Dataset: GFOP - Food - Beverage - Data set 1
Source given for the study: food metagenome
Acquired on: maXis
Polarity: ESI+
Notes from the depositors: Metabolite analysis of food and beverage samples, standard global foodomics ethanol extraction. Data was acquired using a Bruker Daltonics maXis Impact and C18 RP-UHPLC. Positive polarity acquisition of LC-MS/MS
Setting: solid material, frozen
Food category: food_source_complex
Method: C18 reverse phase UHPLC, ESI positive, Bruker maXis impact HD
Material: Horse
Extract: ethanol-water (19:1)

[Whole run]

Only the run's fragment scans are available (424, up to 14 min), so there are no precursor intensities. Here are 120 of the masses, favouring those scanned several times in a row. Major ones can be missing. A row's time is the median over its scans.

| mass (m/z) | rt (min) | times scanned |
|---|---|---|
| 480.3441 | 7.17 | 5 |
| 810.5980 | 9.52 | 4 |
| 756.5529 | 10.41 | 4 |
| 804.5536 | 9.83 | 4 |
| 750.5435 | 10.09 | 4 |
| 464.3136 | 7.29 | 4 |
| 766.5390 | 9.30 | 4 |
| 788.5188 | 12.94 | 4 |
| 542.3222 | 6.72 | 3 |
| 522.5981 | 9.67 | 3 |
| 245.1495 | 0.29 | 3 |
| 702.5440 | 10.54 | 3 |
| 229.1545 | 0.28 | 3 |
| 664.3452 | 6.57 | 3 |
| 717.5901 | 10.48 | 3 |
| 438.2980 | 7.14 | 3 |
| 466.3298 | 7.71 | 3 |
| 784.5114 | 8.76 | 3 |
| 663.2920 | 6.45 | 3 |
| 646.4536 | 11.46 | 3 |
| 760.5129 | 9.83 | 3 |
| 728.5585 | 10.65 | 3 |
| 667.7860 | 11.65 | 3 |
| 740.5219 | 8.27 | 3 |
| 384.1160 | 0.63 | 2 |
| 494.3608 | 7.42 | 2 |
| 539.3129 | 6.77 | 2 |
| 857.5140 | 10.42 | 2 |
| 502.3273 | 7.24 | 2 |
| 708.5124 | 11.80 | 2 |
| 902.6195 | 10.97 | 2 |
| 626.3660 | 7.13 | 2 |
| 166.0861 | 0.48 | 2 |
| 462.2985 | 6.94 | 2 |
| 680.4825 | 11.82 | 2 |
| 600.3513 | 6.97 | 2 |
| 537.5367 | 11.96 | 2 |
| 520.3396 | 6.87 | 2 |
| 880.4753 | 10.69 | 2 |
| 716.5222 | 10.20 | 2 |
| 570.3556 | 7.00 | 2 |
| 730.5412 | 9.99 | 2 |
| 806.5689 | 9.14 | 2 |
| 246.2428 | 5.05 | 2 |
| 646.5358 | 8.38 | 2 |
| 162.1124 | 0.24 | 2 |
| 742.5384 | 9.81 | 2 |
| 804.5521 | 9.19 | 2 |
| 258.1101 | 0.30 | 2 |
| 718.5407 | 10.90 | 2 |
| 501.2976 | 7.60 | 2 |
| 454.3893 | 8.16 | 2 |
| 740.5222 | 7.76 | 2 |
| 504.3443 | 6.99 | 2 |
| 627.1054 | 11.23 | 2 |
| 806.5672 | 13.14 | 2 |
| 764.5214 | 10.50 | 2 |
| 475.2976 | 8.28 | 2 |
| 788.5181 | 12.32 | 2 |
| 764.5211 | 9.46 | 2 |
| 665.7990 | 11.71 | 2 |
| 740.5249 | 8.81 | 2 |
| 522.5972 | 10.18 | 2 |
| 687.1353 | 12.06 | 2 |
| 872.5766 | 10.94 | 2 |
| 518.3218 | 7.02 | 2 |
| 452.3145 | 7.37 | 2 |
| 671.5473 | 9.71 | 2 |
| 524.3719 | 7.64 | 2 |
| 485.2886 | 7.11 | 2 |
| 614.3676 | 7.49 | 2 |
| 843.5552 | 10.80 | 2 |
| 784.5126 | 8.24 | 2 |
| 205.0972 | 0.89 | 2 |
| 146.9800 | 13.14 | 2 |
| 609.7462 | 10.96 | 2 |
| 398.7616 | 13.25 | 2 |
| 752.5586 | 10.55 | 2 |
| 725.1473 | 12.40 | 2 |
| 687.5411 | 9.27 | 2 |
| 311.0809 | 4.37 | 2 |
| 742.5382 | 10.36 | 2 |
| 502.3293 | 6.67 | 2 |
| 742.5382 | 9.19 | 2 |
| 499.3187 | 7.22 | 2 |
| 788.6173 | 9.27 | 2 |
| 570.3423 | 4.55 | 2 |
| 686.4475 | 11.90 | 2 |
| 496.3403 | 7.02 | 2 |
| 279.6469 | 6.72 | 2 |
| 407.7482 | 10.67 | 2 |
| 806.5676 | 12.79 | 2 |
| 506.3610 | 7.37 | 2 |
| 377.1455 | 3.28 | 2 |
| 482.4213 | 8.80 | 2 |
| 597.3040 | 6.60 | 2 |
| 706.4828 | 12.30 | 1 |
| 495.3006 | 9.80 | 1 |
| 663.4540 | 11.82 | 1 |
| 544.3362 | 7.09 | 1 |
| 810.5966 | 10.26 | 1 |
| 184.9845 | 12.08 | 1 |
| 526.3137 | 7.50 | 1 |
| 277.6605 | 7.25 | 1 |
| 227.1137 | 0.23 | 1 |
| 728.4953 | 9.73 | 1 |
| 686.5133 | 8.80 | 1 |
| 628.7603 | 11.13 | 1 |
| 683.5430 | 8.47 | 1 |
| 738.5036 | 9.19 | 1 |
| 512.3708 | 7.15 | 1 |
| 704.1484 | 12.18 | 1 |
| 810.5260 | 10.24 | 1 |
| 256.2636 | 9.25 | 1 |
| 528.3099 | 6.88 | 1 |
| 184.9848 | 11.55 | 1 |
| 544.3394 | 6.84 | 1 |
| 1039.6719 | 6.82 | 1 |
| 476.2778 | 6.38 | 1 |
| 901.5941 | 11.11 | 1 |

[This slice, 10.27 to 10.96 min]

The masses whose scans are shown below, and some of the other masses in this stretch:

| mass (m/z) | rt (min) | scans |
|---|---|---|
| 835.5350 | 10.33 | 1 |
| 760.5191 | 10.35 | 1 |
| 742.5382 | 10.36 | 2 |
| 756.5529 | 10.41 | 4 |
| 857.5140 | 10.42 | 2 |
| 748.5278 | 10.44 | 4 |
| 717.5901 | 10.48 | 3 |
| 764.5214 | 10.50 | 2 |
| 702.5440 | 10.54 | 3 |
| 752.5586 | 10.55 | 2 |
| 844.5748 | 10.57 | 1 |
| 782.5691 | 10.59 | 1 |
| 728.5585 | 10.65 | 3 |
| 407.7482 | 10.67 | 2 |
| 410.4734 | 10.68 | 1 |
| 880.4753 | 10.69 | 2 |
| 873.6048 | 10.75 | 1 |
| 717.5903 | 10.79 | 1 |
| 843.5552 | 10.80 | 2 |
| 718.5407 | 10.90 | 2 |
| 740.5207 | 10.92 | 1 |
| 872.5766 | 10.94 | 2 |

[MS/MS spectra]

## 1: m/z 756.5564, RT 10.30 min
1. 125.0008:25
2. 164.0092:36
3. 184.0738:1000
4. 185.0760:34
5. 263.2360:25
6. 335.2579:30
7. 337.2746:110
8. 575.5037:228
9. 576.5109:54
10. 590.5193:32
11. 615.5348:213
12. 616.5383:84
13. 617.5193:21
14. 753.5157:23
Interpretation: Composition C42H79NO8P+; not identified further. (p = 0.93).
Peak assignments:
- 337.2746 C21H37O3+
- 575.5037 C37H67O4+
- 576.5109 C33H71NO4P+
- 615.5348 C40H71O4+

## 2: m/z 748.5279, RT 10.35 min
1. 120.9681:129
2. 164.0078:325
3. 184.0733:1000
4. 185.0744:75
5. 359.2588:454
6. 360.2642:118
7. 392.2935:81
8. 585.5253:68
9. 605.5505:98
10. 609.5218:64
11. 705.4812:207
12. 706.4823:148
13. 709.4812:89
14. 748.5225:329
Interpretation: Best ion formula, uncertain: C43H75NO7P+. (p = 0.83).
Peak assignments:
- 120.9681 C2H2O4P+
- 359.2588 C23H35O3+
- 585.5253 C39H69O3+
- 605.5505 C39H73O4+
- 609.5218 C41H69O3+
- 706.4823 C40H69NO7P+ (loss of C3H6)
- 748.5225 C43H75NO7P+ precursor

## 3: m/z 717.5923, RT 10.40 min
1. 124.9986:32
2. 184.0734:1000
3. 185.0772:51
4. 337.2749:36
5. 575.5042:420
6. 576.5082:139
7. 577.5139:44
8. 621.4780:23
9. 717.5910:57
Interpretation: [M+H]+ of SM 35:1;O2, C40H81N2O6P (rule-based lipid annotation).

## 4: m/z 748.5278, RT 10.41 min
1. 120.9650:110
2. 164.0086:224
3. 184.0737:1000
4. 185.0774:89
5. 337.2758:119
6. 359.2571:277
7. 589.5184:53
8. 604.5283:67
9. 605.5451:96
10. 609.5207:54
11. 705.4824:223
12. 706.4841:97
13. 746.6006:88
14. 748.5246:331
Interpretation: Best ion formula, uncertain: C43H75NO7P+. (p = 0.80). Class: Glycerophospholipids.
Peak assignments:
- 337.2758 C24H35N+•
- 359.2571 C23H35O3+
- 589.5184 C38H69O4+
- 604.5283 C38H70NO4+
- 705.4824 C41H70O7P+ (loss of C2H5N)
- 748.5246 C43H75NO7P+ precursor

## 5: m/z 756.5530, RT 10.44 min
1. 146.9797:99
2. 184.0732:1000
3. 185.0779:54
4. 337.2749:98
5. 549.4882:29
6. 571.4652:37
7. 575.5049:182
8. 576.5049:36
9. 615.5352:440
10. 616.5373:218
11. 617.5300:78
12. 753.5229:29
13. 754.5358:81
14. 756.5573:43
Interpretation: Composition C42H79NO8P+; not identified further. (p = 0.96).
Peak assignments:
- 337.2749 C21H37O3+
- 575.5049 C37H67O4+
- 615.5352 C40H71O4+
- 756.5573 C42H79NO8P+ precursor

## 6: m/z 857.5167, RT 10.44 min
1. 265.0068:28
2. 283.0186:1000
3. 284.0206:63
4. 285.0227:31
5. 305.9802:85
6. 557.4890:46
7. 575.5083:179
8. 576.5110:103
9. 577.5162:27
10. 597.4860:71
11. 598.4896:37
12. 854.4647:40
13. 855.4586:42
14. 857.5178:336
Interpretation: C43H79NaO13P+; most likely C43H79O13P as [M+Na]+. No structure assigned. (p = 0.97).
Peak assignments:
- 283.0186 C6H13NaO9P+
- 557.4890 C35H66NaO3+
- 857.5178 C43H79NaO13P+ precursor

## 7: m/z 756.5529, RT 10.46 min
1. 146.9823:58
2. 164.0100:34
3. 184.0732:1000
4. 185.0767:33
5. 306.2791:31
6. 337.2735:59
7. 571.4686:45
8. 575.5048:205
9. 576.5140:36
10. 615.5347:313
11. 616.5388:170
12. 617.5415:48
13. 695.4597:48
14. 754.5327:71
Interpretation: Composition C42H79NO8P+; not identified further. (p = 0.99). Class: Glycerophospholipids.
Peak assignments:
- 337.2735 C21H37O3+
- 575.5048 C37H67O4+
- 615.5347 C40H71O4+

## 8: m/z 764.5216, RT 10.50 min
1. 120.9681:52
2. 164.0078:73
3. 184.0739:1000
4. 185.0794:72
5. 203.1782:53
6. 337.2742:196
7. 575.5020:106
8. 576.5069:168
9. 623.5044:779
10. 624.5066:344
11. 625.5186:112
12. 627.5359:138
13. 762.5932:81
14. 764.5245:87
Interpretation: Composition C43H75NO8P+; not identified further. (p = 1.00).
Peak assignments:
- 120.9681 C2H2O4P+
- 337.2742 C21H37O3+
- 575.5020 C37H67O4+
- 623.5044 C41H67O4+
- 625.5186 C41H69O4+
- 627.5359 C41H71O4+
- 764.5245 C43H75NO8P+ precursor

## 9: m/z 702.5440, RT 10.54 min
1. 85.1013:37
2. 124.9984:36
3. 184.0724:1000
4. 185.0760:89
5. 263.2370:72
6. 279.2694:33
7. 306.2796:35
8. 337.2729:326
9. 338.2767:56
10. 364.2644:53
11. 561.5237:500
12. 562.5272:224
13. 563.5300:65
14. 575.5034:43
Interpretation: Composition C39H77NO7P+; not identified further. (p = 0.99).
Peak assignments:
- 263.2370 C18H31O+
- 337.2729 C21H37O3+
- 364.2644 C25H34NO+
- 561.5237 C37H69O3+
- 575.5034 C37H67O4+

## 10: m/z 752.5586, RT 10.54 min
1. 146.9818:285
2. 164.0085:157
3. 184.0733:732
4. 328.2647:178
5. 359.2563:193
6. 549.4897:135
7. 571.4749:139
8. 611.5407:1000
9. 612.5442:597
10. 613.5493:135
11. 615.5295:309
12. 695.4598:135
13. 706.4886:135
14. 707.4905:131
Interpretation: Composition C43H79NO7P+; not identified further. (p = 0.97). Class: Glycerophospholipids.
Peak assignments:
- 328.2647 C22H34NO+
- 359.2563 C23H35O3+
- 549.4897 C35H65O4+
- 611.5407 C41H71O3+

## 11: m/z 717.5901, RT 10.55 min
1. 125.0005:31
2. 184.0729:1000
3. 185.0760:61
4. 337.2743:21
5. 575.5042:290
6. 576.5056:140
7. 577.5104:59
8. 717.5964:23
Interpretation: sphingomyelin; SM 35:1;O2; C40H81N2O6P; [M+H]+.

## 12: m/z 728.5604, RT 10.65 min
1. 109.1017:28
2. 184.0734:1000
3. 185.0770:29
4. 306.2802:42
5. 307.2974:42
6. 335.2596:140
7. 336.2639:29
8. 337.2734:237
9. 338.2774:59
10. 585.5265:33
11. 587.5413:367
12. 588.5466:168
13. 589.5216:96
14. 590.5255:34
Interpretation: Composition C41H79NO7P+; not identified further. (p = 0.98).
Peak assignments:
- 306.2802 C20H36NO+
- 335.2596 C21H35O3+
- 337.2734 C21H37O3+
- 587.5413 C39H71O3+
- 589.5216 C38H69O4+

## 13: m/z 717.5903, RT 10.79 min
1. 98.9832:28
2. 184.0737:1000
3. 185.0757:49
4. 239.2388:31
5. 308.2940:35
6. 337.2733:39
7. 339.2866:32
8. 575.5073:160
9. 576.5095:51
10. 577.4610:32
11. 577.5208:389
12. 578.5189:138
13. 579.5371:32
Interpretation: sphingomyelin; SM 35:1;O2; C40H81N2O6P; [M+H]+. Sum composition; the individual chains are not resolved.

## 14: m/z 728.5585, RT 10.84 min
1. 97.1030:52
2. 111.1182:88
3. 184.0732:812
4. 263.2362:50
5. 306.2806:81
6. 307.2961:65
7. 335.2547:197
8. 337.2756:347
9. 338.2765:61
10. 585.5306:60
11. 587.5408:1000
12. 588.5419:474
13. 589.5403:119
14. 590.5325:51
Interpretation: Composition C41H79NO7P+; not identified further. (p = 0.98).
Peak assignments:
- 263.2362 C18H31O+
- 306.2806 C20H36NO+
- 587.5408 C39H71O3+

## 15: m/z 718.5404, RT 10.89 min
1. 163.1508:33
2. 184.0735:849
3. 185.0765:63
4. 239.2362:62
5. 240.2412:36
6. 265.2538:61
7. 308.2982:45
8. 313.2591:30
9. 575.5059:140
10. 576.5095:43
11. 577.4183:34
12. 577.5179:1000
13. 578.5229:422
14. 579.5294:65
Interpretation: Composition C39H77NO8P+; not identified further. (p = 1.00). Class: Glycerophospholipids.
Peak assignments:
- 239.2362 C16H31O+
- 265.2538 C18H33O+
- 575.5059 C37H67O4+
- 577.5179 C37H69O4+

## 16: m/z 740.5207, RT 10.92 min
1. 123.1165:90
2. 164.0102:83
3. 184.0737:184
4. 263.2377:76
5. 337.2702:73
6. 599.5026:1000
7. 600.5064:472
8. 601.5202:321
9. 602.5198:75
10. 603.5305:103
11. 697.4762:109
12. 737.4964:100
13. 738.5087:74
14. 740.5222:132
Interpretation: Composition C41H75NO8P+; not identified further. (p = 1.00).
Peak assignments:
- 123.1165 C9H15+
- 164.0102 C4H7NO4P+
- 263.2377 C18H31O+
- 599.5026 C39H67O4+
- 601.5202 C39H69O4+
- 740.5222 C41H75NO8P+ precursor

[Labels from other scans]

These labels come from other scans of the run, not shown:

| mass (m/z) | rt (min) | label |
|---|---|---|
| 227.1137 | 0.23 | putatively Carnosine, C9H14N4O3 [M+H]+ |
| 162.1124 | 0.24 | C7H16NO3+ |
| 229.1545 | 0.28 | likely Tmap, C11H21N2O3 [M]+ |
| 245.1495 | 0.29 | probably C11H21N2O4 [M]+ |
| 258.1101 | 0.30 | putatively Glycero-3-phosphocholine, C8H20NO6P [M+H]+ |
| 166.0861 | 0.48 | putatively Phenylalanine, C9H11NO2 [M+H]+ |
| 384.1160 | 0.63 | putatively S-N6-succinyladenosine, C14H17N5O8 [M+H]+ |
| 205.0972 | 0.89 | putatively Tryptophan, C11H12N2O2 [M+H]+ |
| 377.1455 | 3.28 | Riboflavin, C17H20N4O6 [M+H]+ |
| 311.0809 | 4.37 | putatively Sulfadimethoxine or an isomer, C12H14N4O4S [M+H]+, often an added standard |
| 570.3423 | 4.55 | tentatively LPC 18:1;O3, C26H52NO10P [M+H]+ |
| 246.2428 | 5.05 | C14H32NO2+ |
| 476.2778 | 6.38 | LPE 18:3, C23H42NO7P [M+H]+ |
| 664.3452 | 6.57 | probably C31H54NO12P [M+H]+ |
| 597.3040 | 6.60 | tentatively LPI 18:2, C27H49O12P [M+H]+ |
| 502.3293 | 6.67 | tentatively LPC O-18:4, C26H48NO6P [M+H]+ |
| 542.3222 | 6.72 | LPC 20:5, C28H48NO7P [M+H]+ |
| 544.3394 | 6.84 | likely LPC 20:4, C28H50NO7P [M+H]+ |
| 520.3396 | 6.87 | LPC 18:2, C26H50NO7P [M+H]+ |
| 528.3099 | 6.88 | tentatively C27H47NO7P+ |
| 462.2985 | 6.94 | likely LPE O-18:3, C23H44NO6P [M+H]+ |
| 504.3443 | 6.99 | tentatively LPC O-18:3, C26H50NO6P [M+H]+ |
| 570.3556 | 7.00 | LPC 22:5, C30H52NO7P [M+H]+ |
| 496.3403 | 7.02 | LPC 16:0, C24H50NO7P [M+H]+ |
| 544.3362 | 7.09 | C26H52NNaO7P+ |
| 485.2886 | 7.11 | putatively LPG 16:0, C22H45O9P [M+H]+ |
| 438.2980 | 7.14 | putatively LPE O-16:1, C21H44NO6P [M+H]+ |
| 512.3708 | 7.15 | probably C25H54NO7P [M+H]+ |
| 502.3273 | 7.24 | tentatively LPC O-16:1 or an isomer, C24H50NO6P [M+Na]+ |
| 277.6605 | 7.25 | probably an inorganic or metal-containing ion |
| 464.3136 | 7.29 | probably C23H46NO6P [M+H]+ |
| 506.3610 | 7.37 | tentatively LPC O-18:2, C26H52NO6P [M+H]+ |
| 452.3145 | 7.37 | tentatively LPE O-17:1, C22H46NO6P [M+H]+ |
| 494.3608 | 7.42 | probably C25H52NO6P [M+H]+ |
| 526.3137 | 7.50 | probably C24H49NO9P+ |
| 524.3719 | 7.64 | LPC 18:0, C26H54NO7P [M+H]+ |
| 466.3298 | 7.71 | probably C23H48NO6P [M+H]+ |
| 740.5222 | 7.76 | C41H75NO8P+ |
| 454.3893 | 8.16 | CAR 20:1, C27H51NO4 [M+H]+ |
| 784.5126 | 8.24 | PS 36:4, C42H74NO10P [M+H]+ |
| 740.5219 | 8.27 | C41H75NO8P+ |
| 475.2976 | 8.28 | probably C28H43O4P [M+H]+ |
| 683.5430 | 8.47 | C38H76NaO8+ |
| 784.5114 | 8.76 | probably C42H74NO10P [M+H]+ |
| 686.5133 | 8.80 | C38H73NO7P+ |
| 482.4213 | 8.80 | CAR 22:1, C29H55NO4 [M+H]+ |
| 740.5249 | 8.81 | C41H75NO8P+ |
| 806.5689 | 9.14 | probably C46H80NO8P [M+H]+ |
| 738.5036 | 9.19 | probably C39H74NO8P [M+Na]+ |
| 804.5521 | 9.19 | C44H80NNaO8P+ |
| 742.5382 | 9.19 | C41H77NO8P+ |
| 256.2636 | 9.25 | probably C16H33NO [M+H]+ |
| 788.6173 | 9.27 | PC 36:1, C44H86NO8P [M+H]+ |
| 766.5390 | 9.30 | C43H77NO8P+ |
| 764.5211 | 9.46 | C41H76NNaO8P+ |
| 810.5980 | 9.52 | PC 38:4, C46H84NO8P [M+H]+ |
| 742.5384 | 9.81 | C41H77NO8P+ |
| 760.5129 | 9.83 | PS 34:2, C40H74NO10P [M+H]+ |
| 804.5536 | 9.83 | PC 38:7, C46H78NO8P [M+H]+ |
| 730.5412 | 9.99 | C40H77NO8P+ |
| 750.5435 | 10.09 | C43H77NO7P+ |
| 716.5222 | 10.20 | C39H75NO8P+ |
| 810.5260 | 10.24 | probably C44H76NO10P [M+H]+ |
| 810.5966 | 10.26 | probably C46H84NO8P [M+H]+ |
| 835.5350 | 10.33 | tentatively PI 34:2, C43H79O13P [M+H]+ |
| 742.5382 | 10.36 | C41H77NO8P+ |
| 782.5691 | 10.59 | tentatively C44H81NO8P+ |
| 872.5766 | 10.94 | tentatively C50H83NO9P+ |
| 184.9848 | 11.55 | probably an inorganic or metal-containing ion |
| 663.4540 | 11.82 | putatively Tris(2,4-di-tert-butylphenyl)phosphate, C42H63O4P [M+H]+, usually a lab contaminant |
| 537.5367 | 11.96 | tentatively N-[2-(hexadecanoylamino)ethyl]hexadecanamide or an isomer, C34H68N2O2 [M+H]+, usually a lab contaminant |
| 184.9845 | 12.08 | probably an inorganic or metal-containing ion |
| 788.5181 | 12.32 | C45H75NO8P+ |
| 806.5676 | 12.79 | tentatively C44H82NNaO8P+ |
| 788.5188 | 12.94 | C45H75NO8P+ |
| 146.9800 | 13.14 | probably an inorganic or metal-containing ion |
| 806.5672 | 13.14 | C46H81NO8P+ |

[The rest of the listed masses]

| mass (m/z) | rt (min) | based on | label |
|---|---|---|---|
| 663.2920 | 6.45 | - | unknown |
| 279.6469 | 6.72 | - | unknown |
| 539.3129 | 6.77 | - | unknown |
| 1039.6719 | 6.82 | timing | probably [2M+H]+ of the molecule that gives 520.3396 (LPC 18:2) |
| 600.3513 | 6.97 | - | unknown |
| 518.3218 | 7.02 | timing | probably [M+Na]+ of the molecule that gives 496.3403 (LPC 16:0) |
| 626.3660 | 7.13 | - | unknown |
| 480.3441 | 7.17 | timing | probably [M+H]+ of the molecule that gives 502.3273 (tentatively LPC O-16:1 or an isomer) |
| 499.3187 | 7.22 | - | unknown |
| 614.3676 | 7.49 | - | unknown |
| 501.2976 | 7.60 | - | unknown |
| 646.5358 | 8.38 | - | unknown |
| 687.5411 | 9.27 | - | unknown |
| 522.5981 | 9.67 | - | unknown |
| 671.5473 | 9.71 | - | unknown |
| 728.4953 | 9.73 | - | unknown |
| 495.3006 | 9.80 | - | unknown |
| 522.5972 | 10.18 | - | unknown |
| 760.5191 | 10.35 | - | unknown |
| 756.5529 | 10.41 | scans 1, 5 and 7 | C42H79NO8P+ |
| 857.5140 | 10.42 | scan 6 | probably C43H79O13P [M+Na]+ |
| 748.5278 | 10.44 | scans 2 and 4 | tentatively C43H75NO7P+ |
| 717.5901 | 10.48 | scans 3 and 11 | SM 35:1;O2, C40H81N2O6P [M+H]+ |
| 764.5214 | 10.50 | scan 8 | C43H75NO8P+ |
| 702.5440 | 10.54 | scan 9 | C39H77NO7P+ |
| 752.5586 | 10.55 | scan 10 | C43H79NO7P+ |
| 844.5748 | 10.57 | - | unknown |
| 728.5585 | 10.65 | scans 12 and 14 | C41H79NO7P+ |
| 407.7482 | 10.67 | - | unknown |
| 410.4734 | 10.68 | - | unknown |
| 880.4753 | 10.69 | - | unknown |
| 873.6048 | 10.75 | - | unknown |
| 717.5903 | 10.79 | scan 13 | SM 35:1;O2, C40H81N2O6P [M+H]+ |
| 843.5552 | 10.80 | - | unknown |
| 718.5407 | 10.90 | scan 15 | C39H77NO8P+ |
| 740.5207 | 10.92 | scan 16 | C41H75NO8P+ |
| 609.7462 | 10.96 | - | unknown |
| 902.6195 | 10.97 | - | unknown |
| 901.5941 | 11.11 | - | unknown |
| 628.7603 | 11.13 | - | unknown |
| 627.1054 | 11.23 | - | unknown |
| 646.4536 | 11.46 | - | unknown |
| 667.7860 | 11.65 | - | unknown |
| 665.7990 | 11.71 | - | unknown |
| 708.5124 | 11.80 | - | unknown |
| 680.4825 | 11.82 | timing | probably [M+NH4]+ of the molecule that gives 663.4540 (putatively Tris(2,4-di-tert-butylphenyl)phosphate), usually a lab contaminant |
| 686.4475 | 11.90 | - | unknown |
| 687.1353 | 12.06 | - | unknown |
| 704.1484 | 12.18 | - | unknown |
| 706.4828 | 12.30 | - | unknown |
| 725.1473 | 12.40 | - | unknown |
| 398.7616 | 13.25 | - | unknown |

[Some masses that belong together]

- At 6.87 min, 2 masses probably come from one molecule, LPC 18:2 (C26H50NO7P): 520.3396 [M+H]+ and 1039.6719 [2M+H]+.
- At 7.02 min, 2 masses probably come from one molecule, LPC 16:0 (C24H50NO7P): 496.3403 [M+H]+ and 518.3218 [M+Na]+.
- At 7.24 min, 2 masses probably come from one molecule, tentatively LPC O-16:1 or an isomer (C24H50NO6P): 502.3273 [M+Na]+ and 480.3441 [M+H]+.
- At 11.82 min, 2 masses probably come from one molecule, putatively Tris(2,4-di-tert-butylphenyl)phosphate (C42H63O4P), usually a lab contaminant: 663.4540 [M+H]+ and 680.4825 [M+NH4]+.